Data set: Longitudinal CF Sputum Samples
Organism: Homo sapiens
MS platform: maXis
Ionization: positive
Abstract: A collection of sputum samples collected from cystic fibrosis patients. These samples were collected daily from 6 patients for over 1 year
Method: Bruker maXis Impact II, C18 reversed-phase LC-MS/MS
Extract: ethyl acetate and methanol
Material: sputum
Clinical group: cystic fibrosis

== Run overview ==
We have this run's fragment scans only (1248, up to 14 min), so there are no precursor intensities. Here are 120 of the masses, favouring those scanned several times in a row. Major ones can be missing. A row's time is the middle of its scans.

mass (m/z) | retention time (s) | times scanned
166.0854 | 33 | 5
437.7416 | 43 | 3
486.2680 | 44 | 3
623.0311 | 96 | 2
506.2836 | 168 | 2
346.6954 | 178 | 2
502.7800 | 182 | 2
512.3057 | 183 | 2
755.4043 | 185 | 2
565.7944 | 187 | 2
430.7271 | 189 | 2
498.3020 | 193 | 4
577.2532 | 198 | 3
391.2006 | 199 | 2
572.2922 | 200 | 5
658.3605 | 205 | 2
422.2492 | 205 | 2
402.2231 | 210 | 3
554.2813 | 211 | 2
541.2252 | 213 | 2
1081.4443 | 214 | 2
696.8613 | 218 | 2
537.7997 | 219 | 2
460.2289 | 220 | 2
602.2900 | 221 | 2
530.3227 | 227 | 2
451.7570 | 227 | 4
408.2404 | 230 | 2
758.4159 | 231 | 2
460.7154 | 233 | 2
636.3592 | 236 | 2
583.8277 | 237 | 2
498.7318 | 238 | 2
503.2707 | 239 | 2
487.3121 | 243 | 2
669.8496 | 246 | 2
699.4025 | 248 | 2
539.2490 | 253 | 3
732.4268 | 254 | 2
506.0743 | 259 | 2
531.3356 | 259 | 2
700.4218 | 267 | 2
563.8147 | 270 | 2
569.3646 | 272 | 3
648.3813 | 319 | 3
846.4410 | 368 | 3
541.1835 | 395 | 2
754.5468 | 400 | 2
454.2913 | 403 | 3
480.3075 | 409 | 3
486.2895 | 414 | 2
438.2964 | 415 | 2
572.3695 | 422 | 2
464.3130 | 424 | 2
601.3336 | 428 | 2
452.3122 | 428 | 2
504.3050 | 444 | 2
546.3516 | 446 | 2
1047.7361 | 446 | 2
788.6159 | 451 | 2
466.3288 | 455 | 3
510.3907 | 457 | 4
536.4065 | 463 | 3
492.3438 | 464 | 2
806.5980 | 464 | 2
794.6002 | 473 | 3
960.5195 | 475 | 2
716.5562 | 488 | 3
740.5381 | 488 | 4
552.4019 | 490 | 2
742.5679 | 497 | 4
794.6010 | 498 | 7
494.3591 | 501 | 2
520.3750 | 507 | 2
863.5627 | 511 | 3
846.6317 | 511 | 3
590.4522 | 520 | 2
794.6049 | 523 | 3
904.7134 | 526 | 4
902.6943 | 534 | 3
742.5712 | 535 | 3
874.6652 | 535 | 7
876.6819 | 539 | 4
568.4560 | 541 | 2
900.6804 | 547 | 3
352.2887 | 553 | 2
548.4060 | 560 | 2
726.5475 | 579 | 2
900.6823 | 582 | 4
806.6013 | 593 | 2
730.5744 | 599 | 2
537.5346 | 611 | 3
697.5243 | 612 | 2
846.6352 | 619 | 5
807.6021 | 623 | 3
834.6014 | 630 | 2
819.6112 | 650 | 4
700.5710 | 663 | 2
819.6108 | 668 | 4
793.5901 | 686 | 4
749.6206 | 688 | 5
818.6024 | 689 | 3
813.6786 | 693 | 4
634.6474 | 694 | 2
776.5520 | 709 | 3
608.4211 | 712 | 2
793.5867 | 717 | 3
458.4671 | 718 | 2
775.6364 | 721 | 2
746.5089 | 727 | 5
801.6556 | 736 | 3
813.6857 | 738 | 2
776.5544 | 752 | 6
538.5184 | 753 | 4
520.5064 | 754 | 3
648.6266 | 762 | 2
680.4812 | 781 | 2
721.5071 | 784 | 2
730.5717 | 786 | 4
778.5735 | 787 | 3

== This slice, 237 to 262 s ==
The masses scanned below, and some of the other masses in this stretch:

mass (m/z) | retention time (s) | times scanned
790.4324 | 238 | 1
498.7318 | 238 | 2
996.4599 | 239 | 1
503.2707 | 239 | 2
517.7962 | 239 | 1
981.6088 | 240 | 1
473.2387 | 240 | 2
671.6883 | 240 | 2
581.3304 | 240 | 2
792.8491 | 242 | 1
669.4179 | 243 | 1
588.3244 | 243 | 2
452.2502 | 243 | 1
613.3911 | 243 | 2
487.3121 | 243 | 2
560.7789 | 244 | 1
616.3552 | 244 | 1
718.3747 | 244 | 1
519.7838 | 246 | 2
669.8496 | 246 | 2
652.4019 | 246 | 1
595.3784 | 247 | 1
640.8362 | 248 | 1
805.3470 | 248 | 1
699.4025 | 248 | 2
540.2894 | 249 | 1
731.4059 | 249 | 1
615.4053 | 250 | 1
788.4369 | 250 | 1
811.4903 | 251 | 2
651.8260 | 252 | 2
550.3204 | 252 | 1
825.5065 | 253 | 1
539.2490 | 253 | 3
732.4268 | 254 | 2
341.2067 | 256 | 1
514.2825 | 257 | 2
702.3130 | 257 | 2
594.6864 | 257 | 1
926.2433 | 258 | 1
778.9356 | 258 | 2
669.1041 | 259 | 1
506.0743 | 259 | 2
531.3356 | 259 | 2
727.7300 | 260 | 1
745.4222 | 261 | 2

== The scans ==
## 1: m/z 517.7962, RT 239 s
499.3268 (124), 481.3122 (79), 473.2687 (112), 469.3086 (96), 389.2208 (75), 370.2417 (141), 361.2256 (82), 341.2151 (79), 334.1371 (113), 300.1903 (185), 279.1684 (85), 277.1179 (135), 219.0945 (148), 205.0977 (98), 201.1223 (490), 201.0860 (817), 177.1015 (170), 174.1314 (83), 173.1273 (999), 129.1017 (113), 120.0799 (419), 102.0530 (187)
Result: Fragments with one fitting formula: 120.0799 C8H10N+.

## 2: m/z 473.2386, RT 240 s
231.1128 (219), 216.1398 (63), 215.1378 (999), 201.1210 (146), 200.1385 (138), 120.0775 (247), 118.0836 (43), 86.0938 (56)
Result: C24H33N4O6+; most likely C24H32N4O6 as [M+H]+. No structure assigned. (p = 0.87).
Possible structures (probability):
- CC(C)C(NC(=O)C1CCCN1C(=O)C(Cc1ccccc1)NC(=O)C1CCC(=O)N1)C(=O)O as [M+H]+ (in silico) (17%)
- CC(C)C(NC(=O)C1CCCN1C(=O)C(Cc1ccccc1)NC(=O)C(N)CCC(=O)O)C(=O)O as [M+H-H2O]+ (in silico) (3%)
- other (80%)
Annotated peaks:
- m/z 231.1128 C13H15N2O2+
- m/z 215.1378 C10H19N2O3+
- m/z 201.1210 C9H17N2O3+
- m/z 200.1385 C9H18N3O2+

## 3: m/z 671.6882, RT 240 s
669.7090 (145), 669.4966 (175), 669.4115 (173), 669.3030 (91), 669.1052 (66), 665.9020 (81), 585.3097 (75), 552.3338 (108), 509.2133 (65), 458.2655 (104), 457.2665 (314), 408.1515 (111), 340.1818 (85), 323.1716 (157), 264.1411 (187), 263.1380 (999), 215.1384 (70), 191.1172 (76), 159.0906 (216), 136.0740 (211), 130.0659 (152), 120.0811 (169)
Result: Fragments with one fitting formula: 159.0906 C10H11N2+, 120.0811 C8H10N+.

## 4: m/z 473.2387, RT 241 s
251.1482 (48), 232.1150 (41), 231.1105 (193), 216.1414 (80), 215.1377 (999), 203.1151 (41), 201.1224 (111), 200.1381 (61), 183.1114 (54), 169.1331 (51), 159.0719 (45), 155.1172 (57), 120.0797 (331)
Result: C24H33N4O6+; most likely C24H32N4O6 as [M+H]+. No structure assigned. (p = 0.88).
Possible structures (probability):
- CC(C)C(NC(=O)C1CCCN1C(=O)C(Cc1ccccc1)NC(=O)C1CCC(=O)N1)C(=O)O as [M+H]+ (in silico) (17%)
- CC(C)C(NC(=O)C1CCCN1C(=O)C(Cc1ccccc1)NC(=O)C(N)CCC(=O)O)C(=O)O as [M+H-H2O]+ (in silico) (3%)
- other (80%)
Annotated peaks:
- m/z 231.1105 C13H15N2O2+
- m/z 215.1377 C10H19N2O3+
- m/z 203.1151 C12H15N2O+
- m/z 201.1224 C9H17N2O3+
- m/z 200.1381 C9H18N3O2+
- m/z 183.1114 C9H15N2O2+
- m/z 169.1331 C9H17N2O+
- m/z 155.1172 C8H15N2O+
- m/z 120.0797 C8H10N+

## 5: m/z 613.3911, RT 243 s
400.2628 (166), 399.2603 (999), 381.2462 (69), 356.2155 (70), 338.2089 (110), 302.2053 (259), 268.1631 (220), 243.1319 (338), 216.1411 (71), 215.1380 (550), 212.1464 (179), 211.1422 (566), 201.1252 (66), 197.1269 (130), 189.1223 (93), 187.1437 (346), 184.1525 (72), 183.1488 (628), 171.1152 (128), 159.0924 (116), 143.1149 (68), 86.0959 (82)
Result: C29H53N6O8+; most likely C29H52N6O8 as [M+H]+. No structure assigned. (p = 0.75).
Possible structures for C29H52N6O8 [M+H]+ (probability):
- CCC(C)C(NC(=O)C(CC(C)C)NC(=O)C1CCCN1C(=O)C(NC(=O)C(N)C(C)O)C(C)CC)C(=O)NCC(=O)O (in silico) (11%)
- CCC(C)C(NC(=O)C(N)C(C)O)C(=O)NC(CC(C)C)C(=O)NC(C)C(=O)N1CCCC1C(=O)NC(C(=O)O)C(C)C (6%)
- CCC(C)C(NC(=O)C(NC(=O)C1CCCN1C(=O)C(NC(=O)CNC(=O)C(N)C(C)O)C(C)CC)C(C)CC)C(=O)O (3%)
- CC(C)CC(NC(=O)C1CCCN1C(=O)C(CC(C)C)NC(=O)C(N)C(C)O)C(=O)NC(C)C(=O)NC(C(=O)O)C(C)C (in silico) (3%)
- other (77%)
Annotated peaks:
- m/z 399.2603 C19H35N4O5+
- m/z 356.2155 C17H30N3O5+
- m/z 338.2089 C19H30O5+•
- m/z 302.2053 C14H28N3O4+
- m/z 268.1631 C13H22N3O3+
- m/z 215.1380 C10H19N2O3+
- m/z 211.1422 C11H19N2O2+
- m/z 201.1252 C14H17O+
- m/z 197.1269 C10H17N2O2+
- m/z 189.1223 C8H17N2O3+
- m/z 187.1437 C9H19N2O2+
- m/z 183.1488 C10H19N2O+
- m/z 171.1152 C13H15+
- m/z 86.0959 C5H12N+

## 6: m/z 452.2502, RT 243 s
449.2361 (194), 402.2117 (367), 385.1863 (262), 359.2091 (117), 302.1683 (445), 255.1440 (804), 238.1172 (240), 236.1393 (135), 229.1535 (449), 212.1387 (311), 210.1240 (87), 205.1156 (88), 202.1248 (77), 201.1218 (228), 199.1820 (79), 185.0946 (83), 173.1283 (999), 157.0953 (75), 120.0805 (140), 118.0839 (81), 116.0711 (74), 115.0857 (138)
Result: Fragments with one fitting formula: 120.0805 C8H10N+, 115.0857 C5H11N2O+.

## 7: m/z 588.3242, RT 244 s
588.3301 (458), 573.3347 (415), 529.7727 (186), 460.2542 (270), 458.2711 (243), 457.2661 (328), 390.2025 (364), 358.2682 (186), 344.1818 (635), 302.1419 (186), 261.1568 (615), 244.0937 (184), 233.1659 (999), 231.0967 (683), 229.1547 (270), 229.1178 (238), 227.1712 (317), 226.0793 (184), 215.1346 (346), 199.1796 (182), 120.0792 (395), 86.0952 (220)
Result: Fragments with one fitting formula: 86.0952 C5H12N+.

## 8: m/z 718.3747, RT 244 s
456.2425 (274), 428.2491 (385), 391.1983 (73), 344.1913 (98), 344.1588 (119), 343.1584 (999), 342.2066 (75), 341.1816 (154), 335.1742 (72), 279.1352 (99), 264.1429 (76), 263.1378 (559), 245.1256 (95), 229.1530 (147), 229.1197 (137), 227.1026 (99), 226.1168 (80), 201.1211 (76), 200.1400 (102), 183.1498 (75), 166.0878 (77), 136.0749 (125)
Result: C34H52N7O10+; most likely C34H51N7O10 as [M+H]+. No structure assigned. This scan alone may not settle the call. (p = 0.84).
Annotated peaks:
- m/z 456.2425 C20H34N5O7+
- m/z 335.1742 C21H23N2O2+
- m/z 263.1378 C14H19N2O3+
- m/z 229.1530 C11H21N2O3+
- m/z 226.1168 C10H16N3O3+
- m/z 201.1211 C9H17N2O3+
- m/z 136.0749 C8H10NO+

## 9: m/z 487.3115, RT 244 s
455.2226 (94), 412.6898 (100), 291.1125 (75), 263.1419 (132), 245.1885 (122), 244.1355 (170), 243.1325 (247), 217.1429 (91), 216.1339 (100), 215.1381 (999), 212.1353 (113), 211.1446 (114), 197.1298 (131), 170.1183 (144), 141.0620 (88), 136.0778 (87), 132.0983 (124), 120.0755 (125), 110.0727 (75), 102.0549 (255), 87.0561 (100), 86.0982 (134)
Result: C23H43N4O7+; most likely C23H42N4O7 as [M+H]+. No structure assigned. This scan alone may not settle the call. (p = 0.86).
Annotated peaks:
- m/z 263.1419 C19H19O+
- m/z 245.1885 C17H25O+
- m/z 243.1325 C11H19N2O4+
- m/z 216.1339 C9H18N3O3+
- m/z 215.1381 C10H19N2O3+
- m/z 197.1298 C15H17+
- m/z 120.0755 C3H10N3O2+
- m/z 102.0549 C4H8NO2+

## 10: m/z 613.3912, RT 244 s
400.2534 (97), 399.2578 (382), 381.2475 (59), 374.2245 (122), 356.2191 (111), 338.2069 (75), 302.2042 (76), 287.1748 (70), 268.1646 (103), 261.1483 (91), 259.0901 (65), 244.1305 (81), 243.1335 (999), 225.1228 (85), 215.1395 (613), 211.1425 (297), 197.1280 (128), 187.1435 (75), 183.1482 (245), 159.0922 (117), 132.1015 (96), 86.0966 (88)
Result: Best ion formula, uncertain: C29H53N6O8+. This scan alone may not settle the call. (p = 0.73).
Possible structures for C29H52N6O8 [M+H]+ (probability):
- CCC(C)C(NC(=O)C(CC(C)C)NC(=O)C1CCCN1C(=O)C(NC(=O)C(N)C(C)O)C(C)CC)C(=O)NCC(=O)O (in silico) (7%)
- CCC(C)C(NC(=O)C(N)C(C)O)C(=O)NC(CC(C)C)C(=O)NC(C)C(=O)N1CCCC1C(=O)NC(C(=O)O)C(C)C (4%)
- other (89%)
Annotated peaks:
- m/z 400.2534 C18H34N5O5+
- m/z 399.2578 C19H35N4O5+
- m/z 356.2191 C19H32O6+•
- m/z 287.1748 C17H23N2O2+
- m/z 268.1646 C13H22N3O3+
- m/z 261.1483 C16H21O3+
- m/z 259.0901 C10H15N2O6+
- m/z 244.1305 C15H18NO2+
- m/z 225.1228 C11H17N2O3+
- m/z 215.1395 C13H17N3+•
- m/z 211.1425 C11H19N2O2+
- m/z 197.1280 C10H17N2O2+
- m/z 187.1435 C9H19N2O2+
- m/z 183.1482 C10H19N2O+
- m/z 132.1015 C6H14NO2+
- m/z 86.0966 C5H12N+

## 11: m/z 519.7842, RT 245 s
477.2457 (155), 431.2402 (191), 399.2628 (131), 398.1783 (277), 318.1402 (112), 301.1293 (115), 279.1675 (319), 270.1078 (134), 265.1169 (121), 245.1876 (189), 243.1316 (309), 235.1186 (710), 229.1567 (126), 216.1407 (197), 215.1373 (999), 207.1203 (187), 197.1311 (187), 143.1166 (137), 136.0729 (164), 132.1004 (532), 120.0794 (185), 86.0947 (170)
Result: Fragments with one fitting formula: 86.0947 C5H12N+.

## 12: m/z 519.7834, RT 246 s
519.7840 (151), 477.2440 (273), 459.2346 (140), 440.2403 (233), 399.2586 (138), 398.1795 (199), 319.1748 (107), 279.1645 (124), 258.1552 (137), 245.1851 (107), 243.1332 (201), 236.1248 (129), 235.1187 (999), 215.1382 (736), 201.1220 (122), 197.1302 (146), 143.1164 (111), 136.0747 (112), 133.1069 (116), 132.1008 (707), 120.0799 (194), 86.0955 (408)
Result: Fragments with one fitting formula: 120.0799 C8H10N+, 86.0955 C5H12N+.

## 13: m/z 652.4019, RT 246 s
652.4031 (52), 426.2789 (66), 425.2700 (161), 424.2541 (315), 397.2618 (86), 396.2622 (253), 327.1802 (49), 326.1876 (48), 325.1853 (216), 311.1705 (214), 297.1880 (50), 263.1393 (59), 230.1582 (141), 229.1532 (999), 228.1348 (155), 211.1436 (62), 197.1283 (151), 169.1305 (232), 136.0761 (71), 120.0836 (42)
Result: Best ion formula, uncertain: C31H54N7O8+. (p = 0.59).
Annotated peaks:
- m/z 652.4031 C31H54N7O8+ precursor
- m/z 424.2541 C20H34N5O5+
- m/z 396.2622 C24H34N3O2+
- m/z 311.1705 C14H23N4O4+
- m/z 229.1532 C11H21N2O3+
- m/z 211.1436 C11H19N2O2+
- m/z 197.1283 C10H17N2O2+

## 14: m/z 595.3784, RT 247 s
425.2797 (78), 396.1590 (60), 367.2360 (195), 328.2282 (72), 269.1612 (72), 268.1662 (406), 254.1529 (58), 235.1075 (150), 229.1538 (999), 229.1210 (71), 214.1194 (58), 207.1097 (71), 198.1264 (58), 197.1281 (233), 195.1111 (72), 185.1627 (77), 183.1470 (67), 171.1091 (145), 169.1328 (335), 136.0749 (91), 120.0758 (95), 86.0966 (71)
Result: Best ion formula, uncertain: C29H51N6O7+. This ion alone may not settle the call. (p = 0.69).
Annotated peaks:
- m/z 425.2797 C26H37N2O3+
- m/z 254.1529 C17H20NO+
- m/z 235.1075 C12H15N2O3+
- m/z 229.1538 C11H21N2O3+
- m/z 229.1210 C15H17O2+
- m/z 198.1264 C14H16N+
- m/z 197.1281 C10H17N2O2+
- m/z 195.1111 C10H15N2O2+
- m/z 185.1627 C10H21N2O+
- m/z 183.1470 C10H19N2O+
- m/z 169.1328 C9H17N2O+
- m/z 136.0749 C8H10NO+
- m/z 120.0758 C3H10N3O2+
- m/z 86.0966 C5H12N+

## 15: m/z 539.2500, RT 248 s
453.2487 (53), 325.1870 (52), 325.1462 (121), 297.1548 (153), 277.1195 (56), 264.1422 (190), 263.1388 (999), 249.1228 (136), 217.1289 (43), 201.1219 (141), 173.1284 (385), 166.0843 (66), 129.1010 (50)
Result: Best ion formula, uncertain: C28H35N4O7+. (p = 0.57).
Annotated peaks:
- m/z 453.2487 C25H33N4O4+ loss of C3H2O3
- m/z 325.1462 C14H21N4O5+
- m/z 297.1548 C13H21N4O4+
- m/z 277.1195 C19H17O2+
- m/z 263.1388 C14H19N2O3+
- m/z 249.1228 C13H17N2O3+
- m/z 217.1289 C8H17N4O3+
- m/z 201.1219 C9H17N2O3+
- m/z 173.1284 C8H17N2O2+
- m/z 166.0843 C9H12NO2+
- m/z 129.1010 C6H13N2O+

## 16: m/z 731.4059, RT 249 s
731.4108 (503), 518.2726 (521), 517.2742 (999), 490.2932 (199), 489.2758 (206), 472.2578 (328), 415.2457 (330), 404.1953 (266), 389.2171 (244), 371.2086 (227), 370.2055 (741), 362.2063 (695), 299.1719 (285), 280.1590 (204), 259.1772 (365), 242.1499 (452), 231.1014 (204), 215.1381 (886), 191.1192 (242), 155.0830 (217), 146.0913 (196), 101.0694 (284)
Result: Fragments with one fitting formula: 101.0694 C4H9N2O+.

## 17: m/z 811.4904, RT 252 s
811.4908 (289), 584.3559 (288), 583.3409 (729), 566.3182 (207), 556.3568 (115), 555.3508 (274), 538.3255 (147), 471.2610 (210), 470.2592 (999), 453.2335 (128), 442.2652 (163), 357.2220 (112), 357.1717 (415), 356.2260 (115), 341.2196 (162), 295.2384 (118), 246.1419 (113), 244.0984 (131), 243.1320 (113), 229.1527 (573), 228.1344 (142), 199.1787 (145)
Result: Unassigned.

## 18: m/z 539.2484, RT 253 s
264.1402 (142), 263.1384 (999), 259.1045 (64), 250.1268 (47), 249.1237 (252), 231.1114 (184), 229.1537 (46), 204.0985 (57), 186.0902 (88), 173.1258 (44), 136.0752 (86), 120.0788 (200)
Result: C28H35N4O7+; most likely C28H34N4O7 as [M+H]+. No structure assigned. (p = 0.94).
Possible structures for C28H34N4O7 [M+H]+ (probability):
- NC(CCC(=O)O)C(=O)NC(Cc1ccccc1)C(=O)N1CCCC1C(=O)NC(Cc1ccccc1)C(=O)O (in silico) (19%)
- NC(CCC(=O)NC(Cc1ccccc1)C(=O)N1CCCC1C(=O)NC(Cc1ccccc1)C(=O)O)C(=O)O (in silico) (3%)
- other (78%)
Annotated peaks:
- m/z 263.1384 C14H19N2O3+
- m/z 259.1045 C14H15N2O3+
- m/z 249.1237 C16H15N3+•
- m/z 231.1114 C13H15N2O2+
- m/z 229.1537 C11H21N2O3+
- m/z 186.0902 C12H12NO+
- m/z 136.0752 C8H10NO+
- m/z 120.0788 C8H10N+

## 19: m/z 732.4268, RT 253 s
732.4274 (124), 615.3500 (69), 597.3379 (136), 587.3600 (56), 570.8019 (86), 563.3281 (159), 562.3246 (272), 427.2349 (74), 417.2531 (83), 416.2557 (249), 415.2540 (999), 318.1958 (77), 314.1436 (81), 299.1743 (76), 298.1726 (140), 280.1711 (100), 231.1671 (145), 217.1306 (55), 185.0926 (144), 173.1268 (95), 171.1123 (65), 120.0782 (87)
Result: C36H58N7O9+; most likely C36H57N7O9 as [M+H]+. No structure assigned. (p = 0.87).
Annotated peaks:
- m/z 732.4274 C36H58N7O9+ precursor
- m/z 587.3600 C28H51N4O9+
- m/z 563.3281 C30H47N2O8+
- m/z 562.3246 C33H44N3O5+
- m/z 427.2349 C16H35N4O9+
- m/z 299.1743 C18H23N2O2+
- m/z 280.1711 C8H22N7O4+
- m/z 185.0926 C11H11N3+•
- m/z 173.1268 C8H17N2O2+
- m/z 171.1123 C8H15N2O2+

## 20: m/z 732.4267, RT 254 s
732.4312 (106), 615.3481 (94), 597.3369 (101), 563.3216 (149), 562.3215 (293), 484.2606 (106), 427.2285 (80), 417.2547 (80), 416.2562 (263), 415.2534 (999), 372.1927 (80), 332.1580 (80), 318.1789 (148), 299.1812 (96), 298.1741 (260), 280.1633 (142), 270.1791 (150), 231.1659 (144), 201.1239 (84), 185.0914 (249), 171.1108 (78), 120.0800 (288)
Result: C36H58N7O9+; most likely C36H57N7O9 as [M+H]+. No structure assigned. This scan alone may not settle the call. (p = 0.86).
Annotated peaks:
- m/z 732.4312 C36H58N7O9+ precursor
- m/z 318.1789 C17H24N3O3+
- m/z 280.1633 C14H22N3O3+
- m/z 270.1791 C13H24N3O3+
- m/z 185.0914 C8H13N2O3+
- m/z 171.1108 C8H15N2O2+
- m/z 120.0800 C8H10N+

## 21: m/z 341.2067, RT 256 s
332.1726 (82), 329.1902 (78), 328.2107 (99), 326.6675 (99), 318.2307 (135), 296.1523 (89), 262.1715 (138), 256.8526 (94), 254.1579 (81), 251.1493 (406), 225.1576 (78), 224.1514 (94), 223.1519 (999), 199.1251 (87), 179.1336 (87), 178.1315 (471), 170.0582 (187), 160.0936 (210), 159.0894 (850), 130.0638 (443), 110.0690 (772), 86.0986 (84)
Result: Fragments with one fitting formula: 130.0638 C9H8N+.

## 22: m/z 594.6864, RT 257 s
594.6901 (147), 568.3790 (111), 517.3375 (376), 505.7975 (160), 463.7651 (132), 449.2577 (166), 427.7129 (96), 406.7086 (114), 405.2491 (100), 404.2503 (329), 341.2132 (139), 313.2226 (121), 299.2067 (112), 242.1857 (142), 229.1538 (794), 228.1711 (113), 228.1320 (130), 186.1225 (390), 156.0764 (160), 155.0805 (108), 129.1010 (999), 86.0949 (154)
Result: Fragments with one fitting formula: 86.0949 C5H12N+.

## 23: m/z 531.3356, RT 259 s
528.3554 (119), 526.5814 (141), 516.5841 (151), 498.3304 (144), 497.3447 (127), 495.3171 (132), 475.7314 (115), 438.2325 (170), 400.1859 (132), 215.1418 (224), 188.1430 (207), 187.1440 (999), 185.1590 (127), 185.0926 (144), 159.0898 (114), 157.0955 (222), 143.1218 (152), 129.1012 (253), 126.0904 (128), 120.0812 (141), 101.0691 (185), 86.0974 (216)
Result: Mass differences fit H2S to 497.3447. Fragments with one fitting formula: 120.0812 C8H10N+, 101.0691 C4H9N2O+.

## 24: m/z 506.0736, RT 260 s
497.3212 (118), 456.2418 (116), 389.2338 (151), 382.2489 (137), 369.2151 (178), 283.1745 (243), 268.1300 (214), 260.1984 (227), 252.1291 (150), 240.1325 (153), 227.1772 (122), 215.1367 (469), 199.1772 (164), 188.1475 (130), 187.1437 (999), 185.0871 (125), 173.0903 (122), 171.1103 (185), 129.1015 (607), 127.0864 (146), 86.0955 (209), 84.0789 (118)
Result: Fragments with one fitting formula: 127.0864 C6H11N2O+, 86.0955 C5H12N+.

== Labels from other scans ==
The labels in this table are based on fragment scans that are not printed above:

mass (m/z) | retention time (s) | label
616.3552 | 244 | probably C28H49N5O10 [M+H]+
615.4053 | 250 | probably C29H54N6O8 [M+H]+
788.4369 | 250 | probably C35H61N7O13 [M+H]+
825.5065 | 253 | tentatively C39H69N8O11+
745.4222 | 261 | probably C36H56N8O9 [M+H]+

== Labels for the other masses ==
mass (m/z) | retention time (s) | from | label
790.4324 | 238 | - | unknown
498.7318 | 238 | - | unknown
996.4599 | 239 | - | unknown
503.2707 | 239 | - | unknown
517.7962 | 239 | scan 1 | unknown
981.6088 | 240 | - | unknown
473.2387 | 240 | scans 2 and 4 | probably C24H32N4O6 [M+H]+
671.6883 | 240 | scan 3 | unknown
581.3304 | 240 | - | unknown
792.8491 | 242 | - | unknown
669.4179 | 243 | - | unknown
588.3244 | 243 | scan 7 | unknown
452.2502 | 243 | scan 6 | unknown
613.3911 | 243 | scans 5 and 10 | probably C29H52N6O8 [M+H]+
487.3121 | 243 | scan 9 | probably C23H42N4O7 [M+H]+
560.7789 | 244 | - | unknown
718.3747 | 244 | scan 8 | probably C34H51N7O10 [M+H]+
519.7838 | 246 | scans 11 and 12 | unknown
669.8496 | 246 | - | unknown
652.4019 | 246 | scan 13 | tentatively C31H54N7O8+
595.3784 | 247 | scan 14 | tentatively C29H51N6O7+
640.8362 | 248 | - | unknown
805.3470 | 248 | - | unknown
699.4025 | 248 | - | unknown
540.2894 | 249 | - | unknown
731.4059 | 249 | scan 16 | unknown
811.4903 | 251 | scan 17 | unknown
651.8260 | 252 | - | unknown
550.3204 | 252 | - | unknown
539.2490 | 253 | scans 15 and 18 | probably C28H34N4O7 [M+H]+
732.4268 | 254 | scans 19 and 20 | probably C36H57N7O9 [M+H]+
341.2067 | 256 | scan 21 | unknown
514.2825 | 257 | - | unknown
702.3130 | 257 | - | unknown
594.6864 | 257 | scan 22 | unknown
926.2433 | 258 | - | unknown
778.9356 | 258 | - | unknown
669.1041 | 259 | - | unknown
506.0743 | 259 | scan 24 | unknown
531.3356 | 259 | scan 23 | unknown
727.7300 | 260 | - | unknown